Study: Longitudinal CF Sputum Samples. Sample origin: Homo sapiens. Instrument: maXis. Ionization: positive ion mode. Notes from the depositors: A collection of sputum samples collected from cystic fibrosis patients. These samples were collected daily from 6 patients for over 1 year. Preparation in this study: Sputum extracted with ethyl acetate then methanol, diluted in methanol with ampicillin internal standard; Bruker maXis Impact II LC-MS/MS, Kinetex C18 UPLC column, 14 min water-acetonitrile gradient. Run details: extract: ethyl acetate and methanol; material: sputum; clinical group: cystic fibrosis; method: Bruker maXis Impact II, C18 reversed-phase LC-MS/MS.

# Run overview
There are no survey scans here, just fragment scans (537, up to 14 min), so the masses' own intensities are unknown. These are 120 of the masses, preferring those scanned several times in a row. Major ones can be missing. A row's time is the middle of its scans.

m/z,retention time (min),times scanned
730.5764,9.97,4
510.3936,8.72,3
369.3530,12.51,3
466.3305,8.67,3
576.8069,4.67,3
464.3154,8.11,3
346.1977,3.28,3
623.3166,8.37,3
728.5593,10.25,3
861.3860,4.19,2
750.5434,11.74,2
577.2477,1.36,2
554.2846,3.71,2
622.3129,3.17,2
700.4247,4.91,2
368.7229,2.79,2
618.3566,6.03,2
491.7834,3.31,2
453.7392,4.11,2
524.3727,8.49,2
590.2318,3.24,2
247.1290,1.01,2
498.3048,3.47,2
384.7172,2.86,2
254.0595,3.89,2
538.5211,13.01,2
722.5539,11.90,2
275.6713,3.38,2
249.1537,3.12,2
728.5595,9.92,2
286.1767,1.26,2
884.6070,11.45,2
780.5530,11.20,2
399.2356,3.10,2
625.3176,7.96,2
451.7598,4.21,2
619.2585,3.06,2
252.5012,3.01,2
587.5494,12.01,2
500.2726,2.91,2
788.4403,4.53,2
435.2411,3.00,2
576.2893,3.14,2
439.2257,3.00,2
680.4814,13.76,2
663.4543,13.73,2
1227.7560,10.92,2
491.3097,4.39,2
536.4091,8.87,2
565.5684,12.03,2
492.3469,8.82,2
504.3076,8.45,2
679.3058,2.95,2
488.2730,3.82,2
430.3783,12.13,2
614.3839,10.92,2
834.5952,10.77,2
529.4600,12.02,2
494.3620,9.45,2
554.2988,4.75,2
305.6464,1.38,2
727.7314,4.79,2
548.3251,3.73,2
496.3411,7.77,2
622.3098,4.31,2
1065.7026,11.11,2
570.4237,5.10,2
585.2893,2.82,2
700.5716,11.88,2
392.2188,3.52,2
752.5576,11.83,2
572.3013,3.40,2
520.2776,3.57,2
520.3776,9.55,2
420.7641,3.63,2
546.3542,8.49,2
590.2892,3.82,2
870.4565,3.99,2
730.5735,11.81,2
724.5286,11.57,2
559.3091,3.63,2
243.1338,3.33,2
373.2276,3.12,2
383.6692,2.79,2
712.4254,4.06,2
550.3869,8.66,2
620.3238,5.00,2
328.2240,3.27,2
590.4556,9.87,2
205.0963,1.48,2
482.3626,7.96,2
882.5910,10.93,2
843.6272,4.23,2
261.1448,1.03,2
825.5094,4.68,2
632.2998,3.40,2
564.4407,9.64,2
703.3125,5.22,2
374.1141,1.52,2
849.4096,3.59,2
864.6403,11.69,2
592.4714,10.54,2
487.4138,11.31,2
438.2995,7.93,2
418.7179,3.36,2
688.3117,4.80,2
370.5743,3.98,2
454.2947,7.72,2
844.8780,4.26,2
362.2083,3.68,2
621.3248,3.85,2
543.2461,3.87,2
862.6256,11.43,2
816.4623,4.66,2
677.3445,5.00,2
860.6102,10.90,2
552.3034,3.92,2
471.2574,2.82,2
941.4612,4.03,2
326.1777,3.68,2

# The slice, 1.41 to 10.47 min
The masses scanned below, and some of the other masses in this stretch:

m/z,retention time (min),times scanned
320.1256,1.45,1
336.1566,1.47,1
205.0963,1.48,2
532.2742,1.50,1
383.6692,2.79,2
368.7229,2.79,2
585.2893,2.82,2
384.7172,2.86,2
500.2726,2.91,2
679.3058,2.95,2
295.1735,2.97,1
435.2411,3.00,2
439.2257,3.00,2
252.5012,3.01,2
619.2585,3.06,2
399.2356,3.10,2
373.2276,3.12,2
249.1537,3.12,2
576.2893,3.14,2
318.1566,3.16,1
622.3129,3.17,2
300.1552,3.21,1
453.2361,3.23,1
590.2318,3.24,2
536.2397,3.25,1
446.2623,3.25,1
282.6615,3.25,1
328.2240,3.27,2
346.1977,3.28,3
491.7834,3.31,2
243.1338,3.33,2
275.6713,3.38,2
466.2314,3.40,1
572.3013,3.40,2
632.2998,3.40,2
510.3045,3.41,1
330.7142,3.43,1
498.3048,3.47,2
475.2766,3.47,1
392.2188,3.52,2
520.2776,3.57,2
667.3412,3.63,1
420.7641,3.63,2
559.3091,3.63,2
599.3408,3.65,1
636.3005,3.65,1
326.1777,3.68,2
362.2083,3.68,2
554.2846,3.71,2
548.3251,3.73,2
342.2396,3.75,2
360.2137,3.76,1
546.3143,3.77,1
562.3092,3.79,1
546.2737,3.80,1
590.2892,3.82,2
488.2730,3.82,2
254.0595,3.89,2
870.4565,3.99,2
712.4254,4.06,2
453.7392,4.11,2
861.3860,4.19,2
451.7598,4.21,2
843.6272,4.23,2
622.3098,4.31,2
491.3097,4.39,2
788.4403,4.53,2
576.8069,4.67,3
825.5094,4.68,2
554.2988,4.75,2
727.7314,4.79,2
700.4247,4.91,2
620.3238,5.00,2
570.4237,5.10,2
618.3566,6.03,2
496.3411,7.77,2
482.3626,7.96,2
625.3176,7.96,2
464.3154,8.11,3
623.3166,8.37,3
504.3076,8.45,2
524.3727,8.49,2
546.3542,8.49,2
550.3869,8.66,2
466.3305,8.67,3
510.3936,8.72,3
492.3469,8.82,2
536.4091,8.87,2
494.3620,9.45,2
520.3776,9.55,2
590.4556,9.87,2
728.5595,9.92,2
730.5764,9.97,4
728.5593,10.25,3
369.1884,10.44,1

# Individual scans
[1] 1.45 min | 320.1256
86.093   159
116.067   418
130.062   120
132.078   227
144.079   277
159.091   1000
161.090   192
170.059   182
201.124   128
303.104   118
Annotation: Ion formula C15H18N3O5+; adduct and structure open.

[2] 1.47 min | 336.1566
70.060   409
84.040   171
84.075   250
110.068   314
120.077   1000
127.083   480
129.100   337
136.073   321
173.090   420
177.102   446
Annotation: Tentative composition C16H22N3O5+.

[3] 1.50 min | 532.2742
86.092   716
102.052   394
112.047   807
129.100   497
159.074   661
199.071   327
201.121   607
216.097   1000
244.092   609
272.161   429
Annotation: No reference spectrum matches. Formula: undetermined.

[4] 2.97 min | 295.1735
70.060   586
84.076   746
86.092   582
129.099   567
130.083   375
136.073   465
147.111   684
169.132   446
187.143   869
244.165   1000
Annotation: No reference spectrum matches. Formula: undetermined.

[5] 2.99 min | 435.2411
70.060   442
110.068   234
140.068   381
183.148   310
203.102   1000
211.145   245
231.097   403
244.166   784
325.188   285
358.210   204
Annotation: Likely magnesium adduct ion: MgC15H38N3O8Na+.

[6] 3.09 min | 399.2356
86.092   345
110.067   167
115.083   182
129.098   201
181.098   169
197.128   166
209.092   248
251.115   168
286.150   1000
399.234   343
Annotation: Ion C17H31N6O5+, likely [M+H]+ of C17H30N6O5; structure open. This scan alone may not settle the call.
Assigned peaks: 181.098 = C9H13N2O2+; 197.128 = C10H17N2O2+; 209.092 = C10H13N2O3+; 286.150 = C11H20N5O4+; 399.234 = C17H31N6O5+ precursor

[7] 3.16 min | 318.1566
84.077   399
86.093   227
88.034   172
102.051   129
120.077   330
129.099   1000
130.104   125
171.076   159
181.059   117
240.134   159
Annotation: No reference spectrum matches. Formula: undetermined. Small ions: 171.076 C7H11N2O3+.

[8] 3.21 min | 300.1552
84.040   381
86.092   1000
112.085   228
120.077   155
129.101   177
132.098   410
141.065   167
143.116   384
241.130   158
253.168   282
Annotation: Tentative composition C13H22N3O5+. The call may need more than this one scan. Much of the strong signal is not assigned to this ion.

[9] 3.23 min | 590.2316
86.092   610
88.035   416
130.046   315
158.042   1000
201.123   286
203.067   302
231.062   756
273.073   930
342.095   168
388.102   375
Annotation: Ion C23H36N5O13+, likely [M+H]+ of C23H35N5O13; structure open. Likely class: Carboxylic acids and derivatives. This scan alone may not settle the call.
Chance of each structure for C23H35N5O13 [M+H]+: CCC(C)C(NC(=O)C(CC(=O)O)NC(=O)C(CC(=O)O)NC(=O)C(CC(=O)O)NC(C)=O)C(=O)NC(C)C(=O)O (in silico) 0.17; not listed 0.83
Assigned peaks: 201.123 = C9H17N2O3+; 203.067 = C7H11N2O5+; 231.062 = C8H11N2O6+; 273.073 = C10H13N2O7+; 342.095 = C15H18O9+•; 388.102 = C16H20O11+•

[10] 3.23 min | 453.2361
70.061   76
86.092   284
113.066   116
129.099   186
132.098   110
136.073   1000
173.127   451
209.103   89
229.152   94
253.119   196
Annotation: [M+H]+ of C21H32N4O7; a weak lead is CC(C)CC(NC(=O)C(N)CO)C(=O)NC(Cc1ccc(O)cc1)C(=O)NC(C)C(=O)O or something close to it. Likely class: Polypeptides.
Chance of each structure for C21H32N4O7 [M+H]+: CC(C)CC(NC(=O)C(N)CO)C(=O)NC(Cc1ccc(O)cc1)C(=O)NC(C)C(=O)O 0.20; CCC(C)C(NC(=O)C(N)CO)C(=O)NC(Cc1ccc(O)cc1)C(=O)NC(C)C(=O)O (in silico) 0.05; not listed 0.75
Assigned peaks: 209.103 = C9H13N4O2+; 253.119 = C12H17N2O4+

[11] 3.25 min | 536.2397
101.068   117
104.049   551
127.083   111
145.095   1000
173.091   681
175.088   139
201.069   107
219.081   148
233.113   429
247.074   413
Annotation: Tentative composition C21H38N5O9S+.
Assigned peaks: 104.049 = C7H6N+; 175.088 = C10H11N2O+; 233.113 = C9H17N2O5+

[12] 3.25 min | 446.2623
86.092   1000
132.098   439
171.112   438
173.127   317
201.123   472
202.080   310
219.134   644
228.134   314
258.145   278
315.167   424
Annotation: Tentative composition C19H36N5O7+.
Assigned peaks: 201.123 = C9H17N2O3+; 219.134 = C9H19N2O4+; 228.134 = C10H18N3O3+; 258.145 = C11H20N3O4+; 315.167 = C13H23N4O5+

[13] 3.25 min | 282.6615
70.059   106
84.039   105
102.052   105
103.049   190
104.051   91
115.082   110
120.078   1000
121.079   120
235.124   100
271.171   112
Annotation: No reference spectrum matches. Formula: undetermined.

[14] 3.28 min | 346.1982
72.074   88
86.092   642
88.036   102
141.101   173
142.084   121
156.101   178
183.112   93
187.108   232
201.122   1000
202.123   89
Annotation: Ion C15H28N3O6+, likely [M+H]+ of C15H27N3O6; structure open.
Chance of each structure for C15H27N3O6 [M+H]+: Asp-Ile-Val, CCC(C)C(NC(=O)C(N)CC(=O)O)C(=O)NC(C(=O)O)C(C)C 0.15; Asp-Leu-Val, CC(C)CC(NC(=O)C(N)CC(=O)O)C(=O)NC(C(=O)O)C(C)C 0.12; not listed 0.73
Assigned peaks: 183.112 = C9H15N2O2+; 187.108 = C8H15N2O3+; 201.122 = C9H17N2O3+

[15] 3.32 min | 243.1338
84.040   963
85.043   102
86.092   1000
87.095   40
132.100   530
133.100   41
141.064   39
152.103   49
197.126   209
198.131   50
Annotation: Tentative composition C11H19N2O4+. This scan alone may not settle the call. Much of the strong signal is not assigned to this ion.

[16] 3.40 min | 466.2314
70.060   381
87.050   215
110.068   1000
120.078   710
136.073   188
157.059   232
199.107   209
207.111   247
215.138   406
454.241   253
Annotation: Tentative composition C21H32N5O7+. This scan alone may not settle the call.

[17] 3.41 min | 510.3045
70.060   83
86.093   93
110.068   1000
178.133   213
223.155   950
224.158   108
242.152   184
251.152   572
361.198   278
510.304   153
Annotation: Ion C23H40N7O6+, likely [M+H]+ of C23H39N7O6; structure open.
Assigned peaks: 178.133 = C10H16N3+; 361.198 = C17H25N6O3+; 510.304 = C23H40N7O6+ precursor

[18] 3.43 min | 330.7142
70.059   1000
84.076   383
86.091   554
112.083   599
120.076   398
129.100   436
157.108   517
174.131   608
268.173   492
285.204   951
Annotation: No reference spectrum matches. Formula: undetermined.

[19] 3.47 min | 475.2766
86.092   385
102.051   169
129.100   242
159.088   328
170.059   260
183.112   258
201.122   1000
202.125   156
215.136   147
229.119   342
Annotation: Tentative composition C21H39N4O8+.

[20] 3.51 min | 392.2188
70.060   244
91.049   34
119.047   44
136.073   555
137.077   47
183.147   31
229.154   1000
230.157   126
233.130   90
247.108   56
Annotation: [M+H]+ of C20H29N3O5; a weak lead is Tyr-Pro-Ile, CCC(C)C(NC(=O)C1CCCN1C(=O)C(N)Cc1ccc(O)cc1)C(=O)O or something close to it.
Chance of each structure for C20H29N3O5 [M+H]+: Tyr-Pro-Ile, CCC(C)C(NC(=O)C1CCCN1C(=O)C(N)Cc1ccc(O)cc1)C(=O)O 0.11; Tyr-Pro-Leu, CC(C)CC(NC(=O)C1CCCN1C(=O)C(N)Cc1ccc(O)cc1)C(=O)O 0.09; not listed 0.80
Assigned peaks: 229.154 = C11H21N2O3+; 233.130 = C13H17N2O2+; 247.108 = C13H15N2O3+

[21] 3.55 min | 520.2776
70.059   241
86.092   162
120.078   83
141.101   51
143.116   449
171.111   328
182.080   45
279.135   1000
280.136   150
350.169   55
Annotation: Ion C25H38N5O7+, likely [M+H]+ of C25H37N5O7; structure open.
Assigned peaks: 182.080 = C9H12NO3+; 279.135 = C14H19N2O4+; 350.169 = C12H24N5O7+

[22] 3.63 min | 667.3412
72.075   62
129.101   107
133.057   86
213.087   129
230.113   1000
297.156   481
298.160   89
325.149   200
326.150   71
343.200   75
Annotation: Tentative composition C29H47N8O10+.
Assigned peaks: 213.087 = C9H13N2O4+; 230.113 = C9H16N3O4+

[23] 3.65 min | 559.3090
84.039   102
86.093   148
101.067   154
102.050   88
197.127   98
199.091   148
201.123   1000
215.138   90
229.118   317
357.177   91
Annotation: Ion C24H43N6O9+, likely [M+H]+ of C24H42N6O9; structure open.
Assigned peaks: 201.123 = C9H17N2O3+; 215.138 = C10H19N2O3+; 229.118 = C10H17N2O4+; 357.177 = C15H25N4O6+

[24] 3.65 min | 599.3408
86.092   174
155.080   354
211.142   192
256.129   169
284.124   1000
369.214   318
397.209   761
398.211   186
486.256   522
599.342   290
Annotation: Ion C27H47N6O9+, likely [M+H]+ of C27H46N6O9; structure open. This scan alone may not settle the call.
Assigned peaks: 155.080 = C5H9N5O+•; 211.142 = C9H17N5O+•; 256.129 = C11H18N3O4+; 284.124 = C12H18N3O5+; 397.209 = C18H29N4O6+; 486.256 = C21H36N5O8+; 599.342 = C27H47N6O9+ precursor

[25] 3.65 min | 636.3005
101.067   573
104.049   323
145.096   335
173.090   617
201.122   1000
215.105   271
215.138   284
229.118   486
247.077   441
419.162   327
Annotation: Ion C28H42N7O10+, likely [M+H]+ of C28H41N7O10; structure open.
Assigned peaks: 104.049 = C7H6N+; 215.105 = C10H11N6+; 229.118 = C10H17N2O4+

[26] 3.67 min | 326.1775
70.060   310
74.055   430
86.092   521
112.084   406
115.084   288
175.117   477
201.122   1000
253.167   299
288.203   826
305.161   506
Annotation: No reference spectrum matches. Formula: undetermined.

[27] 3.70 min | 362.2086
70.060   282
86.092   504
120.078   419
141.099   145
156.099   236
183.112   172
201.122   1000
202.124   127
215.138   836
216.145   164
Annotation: [M+H]+ of C19H27N3O4; a weak lead is Phe-Pro-Val, CC(C)C(NC(=O)C1CCCN1C(=O)C(N)Cc1ccccc1)C(=O)O or something close to it.
Assigned peaks: 201.122 = C9H17N2O3+; 215.138 = C10H19N2O3+

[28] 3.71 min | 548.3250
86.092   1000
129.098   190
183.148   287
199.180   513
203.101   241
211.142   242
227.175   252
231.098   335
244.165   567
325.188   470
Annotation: Tentative composition C27H50NO8S+. The call may need more than this one scan. Much of the strong signal is not assigned to this ion.

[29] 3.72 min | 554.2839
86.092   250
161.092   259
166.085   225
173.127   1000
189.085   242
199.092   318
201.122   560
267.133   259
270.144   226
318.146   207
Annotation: Ion C25H40N5O9+, likely [M+H]+ of C25H39N5O9; structure open.
Chance of each structure for C25H39N5O9 [M+H]+: CC(C)CC(NC(=O)C(N)CO)C(=O)NC(CO)C(=O)NC(C(=O)NC(Cc1ccccc1)C(=O)O)C(C)O (in silico) 0.07; CCC(C)C(NC(=O)C(N)CO)C(=O)NC(CO)C(=O)NC(C(=O)NC(Cc1ccccc1)C(=O)O)C(C)O (in silico) 0.04; not listed 0.89
Assigned peaks: 161.092 = C6H13N2O3+; 166.085 = C7H10N4O+•; 199.092 = C5H15N2O6+; 270.144 = C12H20N3O4+; 318.146 = C16H20N3O4+

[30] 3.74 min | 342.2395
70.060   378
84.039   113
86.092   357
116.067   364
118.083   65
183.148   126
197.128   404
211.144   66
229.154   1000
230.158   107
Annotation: diprotin A, CCC(C)C(N)C(=O)N1CCCC1C(=O)NC(C(=O)O)C(C)CC or a close isomer (C17H31N3O4, [M+H]+).

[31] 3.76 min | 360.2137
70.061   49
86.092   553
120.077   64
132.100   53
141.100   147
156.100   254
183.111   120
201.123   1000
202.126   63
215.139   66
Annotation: Ion formula C16H30N3O6+; adduct and structure open. This scan alone may not settle the call.

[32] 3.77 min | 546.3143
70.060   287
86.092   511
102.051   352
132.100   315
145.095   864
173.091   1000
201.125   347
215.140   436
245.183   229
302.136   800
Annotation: Tentative composition C24H44N5O9+.
Assigned peaks: 201.125 = C12H15N3+•; 215.140 = C10H19N2O3+; 302.136 = C12H20N3O6+

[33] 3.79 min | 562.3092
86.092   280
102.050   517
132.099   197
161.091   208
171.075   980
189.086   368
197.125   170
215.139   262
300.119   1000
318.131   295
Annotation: Ion C24H44N5O10+, likely [M+H]+ of C24H43N5O10; structure open.
Assigned peaks: 171.075 = C5H9N5O2+•; 197.125 = C5H17N4O4+; 215.139 = C10H19N2O3+; 300.119 = C12H18N3O6+

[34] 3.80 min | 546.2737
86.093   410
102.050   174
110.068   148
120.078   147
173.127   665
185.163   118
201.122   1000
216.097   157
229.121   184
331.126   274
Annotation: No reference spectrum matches. Formula: undetermined.

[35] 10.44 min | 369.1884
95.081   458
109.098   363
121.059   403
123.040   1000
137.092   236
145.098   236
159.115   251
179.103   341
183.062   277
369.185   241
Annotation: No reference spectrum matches. Formula: undetermined.

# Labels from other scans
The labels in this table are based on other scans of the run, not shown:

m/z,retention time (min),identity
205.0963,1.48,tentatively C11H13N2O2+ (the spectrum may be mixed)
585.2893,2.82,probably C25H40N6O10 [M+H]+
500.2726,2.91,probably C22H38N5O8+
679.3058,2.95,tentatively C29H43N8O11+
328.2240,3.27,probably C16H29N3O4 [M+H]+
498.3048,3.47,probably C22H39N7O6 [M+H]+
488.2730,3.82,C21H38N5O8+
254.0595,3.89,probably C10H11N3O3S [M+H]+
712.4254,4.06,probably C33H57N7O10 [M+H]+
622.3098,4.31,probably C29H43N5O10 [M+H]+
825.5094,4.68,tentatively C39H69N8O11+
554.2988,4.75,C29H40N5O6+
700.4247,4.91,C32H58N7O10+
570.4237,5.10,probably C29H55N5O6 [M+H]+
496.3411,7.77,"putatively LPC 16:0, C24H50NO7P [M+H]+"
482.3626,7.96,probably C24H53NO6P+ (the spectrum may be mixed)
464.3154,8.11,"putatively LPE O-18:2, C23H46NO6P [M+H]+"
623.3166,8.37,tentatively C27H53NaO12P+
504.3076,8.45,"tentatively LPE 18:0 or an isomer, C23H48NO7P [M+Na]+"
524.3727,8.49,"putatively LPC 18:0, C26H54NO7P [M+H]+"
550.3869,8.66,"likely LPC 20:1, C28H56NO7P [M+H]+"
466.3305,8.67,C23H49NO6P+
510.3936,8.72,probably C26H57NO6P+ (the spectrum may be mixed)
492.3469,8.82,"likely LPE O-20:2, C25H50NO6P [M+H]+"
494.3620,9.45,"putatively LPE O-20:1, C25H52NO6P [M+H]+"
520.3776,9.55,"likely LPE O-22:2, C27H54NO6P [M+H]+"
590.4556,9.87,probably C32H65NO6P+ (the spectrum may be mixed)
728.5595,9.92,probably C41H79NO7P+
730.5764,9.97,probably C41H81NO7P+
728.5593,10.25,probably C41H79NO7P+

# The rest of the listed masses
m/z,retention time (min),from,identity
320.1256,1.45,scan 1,probably C15H18N3O5+
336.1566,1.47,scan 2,tentatively C16H22N3O5+
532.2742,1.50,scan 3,unknown
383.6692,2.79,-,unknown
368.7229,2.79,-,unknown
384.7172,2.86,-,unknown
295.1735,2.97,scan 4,unknown
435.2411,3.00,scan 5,probably a magnesium adduct ion
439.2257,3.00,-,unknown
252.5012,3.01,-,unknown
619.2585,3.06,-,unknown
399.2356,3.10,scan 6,probably C17H30N6O5 [M+H]+
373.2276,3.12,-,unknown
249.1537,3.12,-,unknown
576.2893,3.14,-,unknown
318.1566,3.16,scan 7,unknown
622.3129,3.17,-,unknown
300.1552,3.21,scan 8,tentatively C13H22N3O5+ (the spectrum may be mixed)
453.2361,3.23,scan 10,"tentatively CC(C)CC(NC(=O)C(N)CO)C(=O)NC(Cc1ccc(O)cc1)C(=O)NC(C)C(=O)O or an isomer, C21H32N4O7 [M+H]+"
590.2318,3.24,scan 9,probably C23H35N5O13 [M+H]+
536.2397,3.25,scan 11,tentatively C21H38N5O9S+
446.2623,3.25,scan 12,tentatively C19H36N5O7+
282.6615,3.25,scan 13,unknown
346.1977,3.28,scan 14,probably C15H27N3O6 [M+H]+
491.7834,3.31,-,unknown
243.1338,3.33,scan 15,tentatively C11H19N2O4+ (the spectrum may be mixed)
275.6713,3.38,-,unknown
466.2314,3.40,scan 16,tentatively C21H32N5O7+
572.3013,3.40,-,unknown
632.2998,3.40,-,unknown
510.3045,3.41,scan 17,probably C23H39N7O6 [M+H]+
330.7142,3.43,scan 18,unknown
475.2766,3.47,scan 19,tentatively C21H39N4O8+
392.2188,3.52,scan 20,"tentatively Tyr-Pro-Ile or an isomer, C20H29N3O5 [M+H]+"
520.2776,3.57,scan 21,probably C25H37N5O7 [M+H]+
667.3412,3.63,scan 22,tentatively C29H47N8O10+
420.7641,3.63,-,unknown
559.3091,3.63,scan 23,probably C24H42N6O9 [M+H]+
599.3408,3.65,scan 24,probably C27H46N6O9 [M+H]+
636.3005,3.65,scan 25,probably C28H41N7O10 [M+H]+
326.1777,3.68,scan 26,unknown
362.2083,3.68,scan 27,"tentatively Phe-Pro-Val or an isomer, C19H27N3O4 [M+H]+"
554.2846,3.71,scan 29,probably C25H39N5O9 [M+H]+
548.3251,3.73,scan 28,tentatively C27H50NO8S+ (the spectrum may be mixed)
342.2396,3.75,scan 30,"likely diprotin A or an isomer, C17H31N3O4 [M+H]+"
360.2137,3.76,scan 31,probably C16H30N3O6+
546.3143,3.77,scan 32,tentatively C24H44N5O9+
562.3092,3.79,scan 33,probably C24H43N5O10 [M+H]+
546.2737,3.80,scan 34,unknown
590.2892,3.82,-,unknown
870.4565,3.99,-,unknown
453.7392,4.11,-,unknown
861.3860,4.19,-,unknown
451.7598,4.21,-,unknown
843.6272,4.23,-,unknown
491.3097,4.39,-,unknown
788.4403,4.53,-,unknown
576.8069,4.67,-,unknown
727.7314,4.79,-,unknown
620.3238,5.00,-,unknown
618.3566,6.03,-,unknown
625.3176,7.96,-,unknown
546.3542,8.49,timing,probably [M+Na]+ of the molecule that gives 524.3727 (putatively LPC 18:0)
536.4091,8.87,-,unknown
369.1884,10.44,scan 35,unknown

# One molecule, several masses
- At 8.49 min, 2 masses probably come from one molecule, putatively LPC 18:0 (C26H54NO7P): 524.3727 [M+H]+ and 546.3542 [M+Na]+.